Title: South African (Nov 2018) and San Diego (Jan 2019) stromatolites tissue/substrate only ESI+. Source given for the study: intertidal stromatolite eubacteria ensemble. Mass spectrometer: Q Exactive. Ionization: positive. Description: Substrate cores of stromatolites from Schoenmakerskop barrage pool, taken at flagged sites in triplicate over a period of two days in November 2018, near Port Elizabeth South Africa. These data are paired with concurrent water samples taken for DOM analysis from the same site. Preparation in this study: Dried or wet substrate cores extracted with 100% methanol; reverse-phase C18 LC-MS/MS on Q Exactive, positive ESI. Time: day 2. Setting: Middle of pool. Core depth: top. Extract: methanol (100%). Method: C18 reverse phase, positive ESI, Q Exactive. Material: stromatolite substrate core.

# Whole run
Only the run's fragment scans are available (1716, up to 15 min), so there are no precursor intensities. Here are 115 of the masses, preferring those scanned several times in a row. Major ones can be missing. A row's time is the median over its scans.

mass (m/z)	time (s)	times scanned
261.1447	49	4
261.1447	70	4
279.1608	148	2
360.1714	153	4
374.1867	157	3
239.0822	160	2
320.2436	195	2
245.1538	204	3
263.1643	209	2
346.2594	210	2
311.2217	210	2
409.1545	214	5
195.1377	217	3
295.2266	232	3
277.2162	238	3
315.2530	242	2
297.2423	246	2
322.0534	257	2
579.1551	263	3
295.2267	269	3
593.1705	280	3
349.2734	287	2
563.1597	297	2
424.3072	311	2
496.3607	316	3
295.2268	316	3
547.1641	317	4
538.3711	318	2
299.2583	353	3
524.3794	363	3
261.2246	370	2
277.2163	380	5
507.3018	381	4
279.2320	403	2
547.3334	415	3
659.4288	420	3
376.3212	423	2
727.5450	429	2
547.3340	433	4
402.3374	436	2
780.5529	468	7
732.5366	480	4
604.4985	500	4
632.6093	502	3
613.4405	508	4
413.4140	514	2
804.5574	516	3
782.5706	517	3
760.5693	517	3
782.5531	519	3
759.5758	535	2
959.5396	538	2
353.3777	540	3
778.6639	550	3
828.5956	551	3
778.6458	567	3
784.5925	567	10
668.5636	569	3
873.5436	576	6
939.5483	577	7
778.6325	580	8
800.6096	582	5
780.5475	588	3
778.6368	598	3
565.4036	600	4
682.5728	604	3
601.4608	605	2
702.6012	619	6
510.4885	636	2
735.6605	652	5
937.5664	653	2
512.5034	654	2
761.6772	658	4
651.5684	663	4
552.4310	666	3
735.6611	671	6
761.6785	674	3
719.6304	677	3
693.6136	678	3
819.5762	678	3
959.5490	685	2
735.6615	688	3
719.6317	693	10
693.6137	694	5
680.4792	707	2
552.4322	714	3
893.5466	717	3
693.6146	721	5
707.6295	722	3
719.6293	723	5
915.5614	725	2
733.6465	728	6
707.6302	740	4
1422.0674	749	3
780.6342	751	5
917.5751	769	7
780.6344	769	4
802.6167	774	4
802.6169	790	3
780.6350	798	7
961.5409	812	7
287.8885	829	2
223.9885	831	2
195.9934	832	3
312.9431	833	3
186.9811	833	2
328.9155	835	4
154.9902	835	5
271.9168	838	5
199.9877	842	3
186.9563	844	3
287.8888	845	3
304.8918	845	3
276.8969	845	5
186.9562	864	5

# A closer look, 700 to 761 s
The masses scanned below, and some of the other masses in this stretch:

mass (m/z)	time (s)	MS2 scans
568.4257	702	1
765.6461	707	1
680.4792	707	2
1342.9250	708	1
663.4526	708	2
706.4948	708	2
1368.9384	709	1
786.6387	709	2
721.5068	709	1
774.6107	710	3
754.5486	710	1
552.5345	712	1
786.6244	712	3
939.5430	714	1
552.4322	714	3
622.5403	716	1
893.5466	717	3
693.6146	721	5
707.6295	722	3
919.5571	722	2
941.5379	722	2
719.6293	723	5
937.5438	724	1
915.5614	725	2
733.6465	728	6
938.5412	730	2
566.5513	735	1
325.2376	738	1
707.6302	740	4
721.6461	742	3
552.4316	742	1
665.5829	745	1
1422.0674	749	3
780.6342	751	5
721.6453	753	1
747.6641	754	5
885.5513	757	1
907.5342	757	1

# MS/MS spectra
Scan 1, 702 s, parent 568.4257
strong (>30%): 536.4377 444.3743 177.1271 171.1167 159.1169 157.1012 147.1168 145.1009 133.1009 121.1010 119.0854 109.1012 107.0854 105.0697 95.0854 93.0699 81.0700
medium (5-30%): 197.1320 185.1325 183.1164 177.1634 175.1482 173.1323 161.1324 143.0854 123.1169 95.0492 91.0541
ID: Ranked ion formulas (unconfirmed): C38H54N3O+, score 0.35. Small ions: 173.1323 C13H17+, 171.1167 C13H15+, 161.1324 C12H17+, 159.1169 C12H15+, 157.1012 C12H13+, 147.1168 C11H15+, 145.1009 C11H13+, 143.0854 C11H11+, 133.1009 C10H13+, 123.1169 C9H15+, 121.1010 C9H13+, 119.0854 C9H11+, 109.1012 C8H13+, 107.0854 C8H11+, 105.0697 C8H9+, 95.0854 C7H11+, 95.0492 C6H7O+, 93.0699 C7H9+, 91.0541 C7H7+, 81.0700 C6H9+. Often a marker: 91.0541 (benzyl or tropylium); isomers are possible.

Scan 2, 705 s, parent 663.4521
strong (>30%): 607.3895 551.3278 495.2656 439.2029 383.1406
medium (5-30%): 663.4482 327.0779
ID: C42H63O4P, seen as [M+H]+. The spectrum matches Tris(2,4-di-tert-butylphenyl)phosphate, CC(C)(C)c1ccc(OP(=O)(Oc2ccc(C(C)(C)C)cc2C(C)(C)C)Oc2ccc(C(C)(C)C)cc2C(C)(C)C)c(C(C)(C)C)c1 (MSI level 2).
Fragment ions: 663.4482 precursor | 607.3895 C38H56O4P+ (C4H8 lost) | 551.3278 C34H48O4P+ (C8H16 lost) | 495.2656 C30H40O4P+ (C12H24 lost) | 439.2029 C26H32O4P+ | 383.1406 C22H24O4P+

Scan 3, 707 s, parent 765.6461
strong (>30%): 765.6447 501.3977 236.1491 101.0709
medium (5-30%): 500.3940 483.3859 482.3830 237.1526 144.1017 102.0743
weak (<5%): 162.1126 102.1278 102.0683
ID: Small ions: 144.1017 C7H14NO2+, 102.1278 C6H16N+, 101.0709 C4H9N2O+.

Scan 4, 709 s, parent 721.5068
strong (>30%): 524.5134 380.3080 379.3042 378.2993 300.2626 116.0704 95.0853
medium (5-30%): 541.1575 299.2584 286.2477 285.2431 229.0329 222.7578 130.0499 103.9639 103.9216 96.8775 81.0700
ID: Best ion formula, uncertain: C44H70N2O4P+. This ion alone may not settle the call.

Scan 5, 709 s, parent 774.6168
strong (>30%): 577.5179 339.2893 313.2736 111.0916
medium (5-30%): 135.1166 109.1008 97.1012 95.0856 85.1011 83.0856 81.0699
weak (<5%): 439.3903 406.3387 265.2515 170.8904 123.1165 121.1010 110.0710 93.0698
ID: Small ions: 135.1166 C10H15+, 111.0916 C6H11N2+, 109.1008 C8H13+, 97.1012 C7H13+, 95.0856 C7H11+, 85.1011 C6H13+, 83.0856 C6H11+, 81.0699 C6H9+.

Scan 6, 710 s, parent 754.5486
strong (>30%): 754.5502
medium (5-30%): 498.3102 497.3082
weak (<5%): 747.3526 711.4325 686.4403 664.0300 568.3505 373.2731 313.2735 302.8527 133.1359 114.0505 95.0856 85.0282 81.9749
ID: Small ions: 95.0856 C7H11+, 85.0282 C4H5O2+.

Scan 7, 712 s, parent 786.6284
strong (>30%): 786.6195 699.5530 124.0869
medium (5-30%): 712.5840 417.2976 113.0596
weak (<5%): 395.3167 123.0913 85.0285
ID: Small ions: 124.0869 C6H10N3+, 113.0596 C6H9O2+.

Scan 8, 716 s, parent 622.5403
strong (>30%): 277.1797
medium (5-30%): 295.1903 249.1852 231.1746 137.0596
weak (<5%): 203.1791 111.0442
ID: Ranked ion formulas (unconfirmed): C38H72NO5+, score 0.88. The first would be C38H68O5 as [M+NH4]+. Under C38H72NO5+: fragment formulas: 295.1903 C17H27O4+, 277.1797 C17H25O3+, 249.1852 C16H25O2+, 231.1746 C16H23O+, 203.1791 C15H23+, 137.0596 C8H9O2+, 111.0442 C6H7O2+.

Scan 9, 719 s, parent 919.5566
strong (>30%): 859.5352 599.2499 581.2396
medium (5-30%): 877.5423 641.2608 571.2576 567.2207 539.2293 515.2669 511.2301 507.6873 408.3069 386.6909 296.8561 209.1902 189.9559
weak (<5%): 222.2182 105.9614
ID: Best ion formula, uncertain: C55H75N4O8+. Confidence 0.63.
Fragment ions: 859.5352 C53H71N4O6+ (C2H4O2 lost) | 641.2608 C35H37N4O8+ | 599.2499 C33H35N4O7+ | 581.2396 C33H33N4O6+ | 571.2576 C37H35N2O4+ | 539.2293 C31H31N4O5+ | 408.3069 C19H42N3O6+ | 209.1902 C14H25O+

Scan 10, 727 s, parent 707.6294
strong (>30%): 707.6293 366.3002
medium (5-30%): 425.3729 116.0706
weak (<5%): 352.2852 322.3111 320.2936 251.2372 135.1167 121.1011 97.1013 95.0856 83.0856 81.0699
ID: Ranked ion formulas (unconfirmed): C43H83N2O5+, score 0.64. Under C43H83N2O5+: assigned ions: 425.3729 C25H49N2O3+, 366.3002 C22H40NO3+, 320.2936 C21H38NO+, 251.2372 C17H31O+, 135.1167 C10H15+, 116.0706 C5H10NO2+, 97.1013 C7H13+, 95.0856 C7H11+, 83.0856 C6H11+, 81.0699 C6H9+.

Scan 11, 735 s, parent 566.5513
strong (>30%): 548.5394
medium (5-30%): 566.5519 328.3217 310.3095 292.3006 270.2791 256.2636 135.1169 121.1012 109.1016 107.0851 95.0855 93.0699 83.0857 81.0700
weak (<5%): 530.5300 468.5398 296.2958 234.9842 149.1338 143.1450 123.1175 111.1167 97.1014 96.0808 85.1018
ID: Likely the lipid Cer 36:1;O2 (C36H71NO3, [M+H]+). Confidence 0.79.
Fragment ions: 566.5519 precursor | 548.5394 C36H70NO2+ (H2O lost) | 530.5300 C36H68NO+ (2 H2O lost) | 328.3217 C20H42NO2+ | 310.3095 C20H40NO+ | 296.2958 C19H38NO+ | 292.3006 C20H38N+ | 270.2791 C17H36NO+ | 256.2636 C16H34NO+ | 135.1169 C10H15+ | 121.1012 C9H13+ | 109.1016 C8H13+ | 107.0851 C8H11+ | 97.1014 C7H13+ | 95.0855 C7H11+ | 93.0699 C7H9+ | 85.1018 C6H13+ | 83.0857 C6H11+ | 81.0700 C6H9+

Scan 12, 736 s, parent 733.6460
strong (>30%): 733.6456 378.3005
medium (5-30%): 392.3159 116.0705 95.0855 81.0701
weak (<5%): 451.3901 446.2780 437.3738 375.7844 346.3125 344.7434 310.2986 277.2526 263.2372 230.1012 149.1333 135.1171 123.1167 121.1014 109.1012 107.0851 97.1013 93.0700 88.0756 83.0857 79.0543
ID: Best ion formula, uncertain: C45H85N2O5+. Confidence 0.58.
Fragment ions: 733.6456 precursor | 451.3901 C27H51N2O3+ | 437.3738 C26H49N2O3+ | 392.3159 C24H42NO3+ | 378.3005 C23H40NO3+ | 277.2526 C19H33O+ | 263.2372 C18H31O+ | 149.1333 C11H17+ | 135.1171 C10H15+ | 123.1167 C9H15+ | 121.1014 C9H13+ | 116.0705 C5H10NO2+ | 109.1012 C8H13+ | 107.0851 C8H11+ | 97.1013 C7H13+ | 95.0855 C7H11+ | 93.0700 C7H9+ | 88.0756 C4H10NO+ | 83.0857 C6H11+ | 81.0701 C6H9+

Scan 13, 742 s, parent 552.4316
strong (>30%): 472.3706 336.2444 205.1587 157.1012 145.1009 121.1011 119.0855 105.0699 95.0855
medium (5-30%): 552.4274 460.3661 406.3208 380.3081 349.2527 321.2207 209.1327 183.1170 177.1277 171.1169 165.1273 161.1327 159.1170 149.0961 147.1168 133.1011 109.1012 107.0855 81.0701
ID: Small ions: 171.1169 C13H15+, 165.1273 C11H17O+, 161.1327 C12H17+, 159.1170 C12H15+, 157.1012 C12H13+, 149.0961 C10H13O+, 147.1168 C11H15+, 145.1009 C11H13+, 133.1011 C10H13+, 121.1011 C9H13+, 119.0855 C9H11+, 109.1012 C8H13+, 107.0855 C8H11+, 105.0699 C8H9+, 95.0855 C7H11+, 81.0701 C6H9+.

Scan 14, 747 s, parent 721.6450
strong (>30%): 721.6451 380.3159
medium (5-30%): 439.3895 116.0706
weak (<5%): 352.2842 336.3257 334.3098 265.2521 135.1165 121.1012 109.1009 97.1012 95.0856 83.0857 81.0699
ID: Ranked ion formulas (unconfirmed): C44H85N2O5+, score 0.61. Under C44H85N2O5+: peaks explained: 439.3895 C26H51N2O3+, 380.3159 C23H42NO3+, 352.2842 C21H38NO3+, 334.3098 C22H40NO+, 265.2521 C18H33O+, 135.1165 C10H15+, 121.1012 C9H13+, 116.0706 C5H10NO2+, 97.1012 C7H13+, 95.0856 C7H11+, 83.0857 C6H11+.

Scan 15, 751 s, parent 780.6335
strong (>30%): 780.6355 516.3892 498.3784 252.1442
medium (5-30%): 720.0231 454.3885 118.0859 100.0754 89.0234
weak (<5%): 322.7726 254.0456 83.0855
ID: Best ion formula, uncertain: C46H86NO8+. Confidence 0.62.
Fragment ions: 780.6355 precursor | 516.3892 C28H54NO7+ | 498.3784 C28H52NO6+ | 454.3885 C27H52NO4+ | 252.1442 C10H22NO6+ | 118.0859 C5H12NO2+ | 100.0754 C5H10NO+ | 89.0234 C3H5O3+ | 83.0855 C6H11+

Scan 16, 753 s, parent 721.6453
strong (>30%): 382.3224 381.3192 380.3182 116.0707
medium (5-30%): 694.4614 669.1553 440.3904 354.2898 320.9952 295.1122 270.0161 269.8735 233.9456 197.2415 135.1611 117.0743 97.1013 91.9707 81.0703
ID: Small ions: 116.0707 C5H10NO2+, 97.1013 C7H13+, 81.0703 C6H9+.

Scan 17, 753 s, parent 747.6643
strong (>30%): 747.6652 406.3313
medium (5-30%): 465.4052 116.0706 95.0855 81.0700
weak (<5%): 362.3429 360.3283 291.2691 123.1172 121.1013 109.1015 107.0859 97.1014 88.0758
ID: Small ions: 116.0706 C5H10NO2+, 109.1015 C8H13+, 95.0855 C7H11+, 81.0700 C6H9+.

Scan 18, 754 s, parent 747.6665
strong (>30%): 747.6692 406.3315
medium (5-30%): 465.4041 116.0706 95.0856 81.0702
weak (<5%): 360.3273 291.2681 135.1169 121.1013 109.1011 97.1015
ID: Small ions: 116.0706 C5H10NO2+, 109.1011 C8H13+, 95.0856 C7H11+, 81.0702 C6H9+.

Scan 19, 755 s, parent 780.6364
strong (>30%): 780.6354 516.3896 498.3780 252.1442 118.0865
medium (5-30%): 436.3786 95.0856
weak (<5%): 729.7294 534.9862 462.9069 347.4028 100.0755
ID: Best ion formula, uncertain: C46H86NO8+. Confidence 0.62.
Fragment ions: 780.6354 precursor | 516.3896 C28H54NO7+ | 498.3780 C28H52NO6+ | 436.3786 C27H50NO3+ | 252.1442 C10H22NO6+ | 118.0865 C5H12NO2+ | 100.0755 C5H10NO+ | 95.0856 C7H11+

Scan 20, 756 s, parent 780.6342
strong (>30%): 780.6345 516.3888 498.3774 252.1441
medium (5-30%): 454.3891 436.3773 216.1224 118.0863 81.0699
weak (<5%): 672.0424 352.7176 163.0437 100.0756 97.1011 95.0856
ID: Best ion formula, uncertain: C46H86NO8+. Confidence 0.62.
Fragment ions: 780.6345 precursor | 516.3888 C28H54NO7+ | 498.3774 C28H52NO6+ | 454.3891 C27H52NO4+ | 436.3773 C27H50NO3+ | 252.1441 C10H22NO6+ | 216.1224 C10H18NO4+ | 118.0863 C5H12NO2+ | 100.0756 C5H10NO+ | 95.0856 C7H11+ | 81.0699 C6H9+

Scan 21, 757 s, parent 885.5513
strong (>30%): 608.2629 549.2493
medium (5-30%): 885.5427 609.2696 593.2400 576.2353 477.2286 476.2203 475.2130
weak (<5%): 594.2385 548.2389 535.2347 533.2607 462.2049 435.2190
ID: Best ion formula, uncertain: C55H73N4O6+. The call may need more than this one scan. Confidence 0.52.
Possible structures for C55H72N4O6 [M+H]+ (probability): C=CC1=C(C)C2=NC1=CC1=NC(=C(CC)C1=CO)C=c1[nH]c3c(c1C)C(=O)C(C(=O)OC)C=3C1=NC(=C2)C(C)C1CCC(=O)OCC=C(C)CCCC(C)CCCC(C)CCCC(C)C 19% | C=CC1=C(C)C2=NC1=CC1=NC(=CC3=NC4=C(C5=NC(=C2)C(C)C5CCC(=O)OCC=C(C)CCCC(C)CCCC(C)CCCC(C)C)C(O)(C(=O)OC)C(=O)C4=C3C)C(CC)=C1C 3% | other 78%
Fragment ions: 885.5427 precursor | 609.2696 C35H37N4O6+ | 608.2629 C35H36N4O6+• | 593.2400 C34H33N4O6+ | 549.2493 C33H33N4O4+ | 535.2347 C32H31N4O4+

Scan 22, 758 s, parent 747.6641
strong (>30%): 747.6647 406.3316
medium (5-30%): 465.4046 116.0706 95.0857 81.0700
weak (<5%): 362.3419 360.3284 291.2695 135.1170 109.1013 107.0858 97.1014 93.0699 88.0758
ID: Small ions: 116.0706 C5H10NO2+, 109.1013 C8H13+, 95.0857 C7H11+, 81.0700 C6H9+.

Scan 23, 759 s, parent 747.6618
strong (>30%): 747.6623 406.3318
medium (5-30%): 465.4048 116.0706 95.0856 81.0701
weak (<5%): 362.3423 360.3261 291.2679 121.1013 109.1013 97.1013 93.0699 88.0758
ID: Ranked ion formulas (unconfirmed): C46H87N2O5+, score 0.41. Small ions: 121.1013 C9H13+, 116.0706 C5H10NO2+, 109.1013 C8H13+, 97.1013 C7H13+, 95.0856 C7H11+, 81.0701 C6H9+.

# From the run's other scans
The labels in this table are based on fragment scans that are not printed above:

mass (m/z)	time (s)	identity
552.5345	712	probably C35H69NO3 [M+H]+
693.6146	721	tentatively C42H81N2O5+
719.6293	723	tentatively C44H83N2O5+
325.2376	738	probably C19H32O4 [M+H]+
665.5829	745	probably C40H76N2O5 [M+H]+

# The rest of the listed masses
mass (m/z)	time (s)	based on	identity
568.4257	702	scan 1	unlabelled
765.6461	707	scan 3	unlabelled
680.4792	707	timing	probably [M+NH4]+ of the molecule that gives 663.4526 (putatively Tris(2,4-di-tert-butylphenyl)phosphate), usually a lab contaminant
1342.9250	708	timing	probably [2M+NH4]+ of the molecule that gives 663.4526 (putatively Tris(2,4-di-tert-butylphenyl)phosphate), usually a lab contaminant
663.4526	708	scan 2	putatively Tris(2,4-di-tert-butylphenyl)phosphate, C42H63O4P [M+H]+, usually a lab contaminant
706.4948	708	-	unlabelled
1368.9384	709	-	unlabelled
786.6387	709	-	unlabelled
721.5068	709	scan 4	tentatively C44H70N2O4P+
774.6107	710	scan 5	unlabelled
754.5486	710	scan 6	unlabelled
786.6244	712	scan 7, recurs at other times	unlabelled (perhaps background, or a peak's tail)
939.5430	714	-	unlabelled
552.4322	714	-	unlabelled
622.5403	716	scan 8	unlabelled
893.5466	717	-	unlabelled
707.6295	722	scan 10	unlabelled
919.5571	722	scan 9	tentatively C55H75N4O8+
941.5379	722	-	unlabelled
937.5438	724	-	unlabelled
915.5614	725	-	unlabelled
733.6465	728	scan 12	tentatively C45H85N2O5+
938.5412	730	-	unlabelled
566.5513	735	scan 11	likely Cer 36:1;O2, C36H71NO3 [M+H]+
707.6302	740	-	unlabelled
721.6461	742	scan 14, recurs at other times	unlabelled (perhaps background, or a peak's tail)
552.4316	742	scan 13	unlabelled
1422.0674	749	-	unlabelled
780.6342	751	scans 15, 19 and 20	tentatively C46H86NO8+
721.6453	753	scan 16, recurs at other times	unlabelled (perhaps background, or a peak's tail)
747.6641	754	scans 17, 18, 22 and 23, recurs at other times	unlabelled (perhaps background, or a peak's tail)
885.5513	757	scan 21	tentatively C55H73N4O6+
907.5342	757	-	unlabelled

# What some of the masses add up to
- At 708 s, 3 masses probably come from one molecule, putatively Tris(2,4-di-tert-butylphenyl)phosphate (C42H63O4P), usually a lab contaminant: 663.4526 [M+H]+, 680.4792 [M+NH4]+ and 1342.9250 [2M+NH4]+.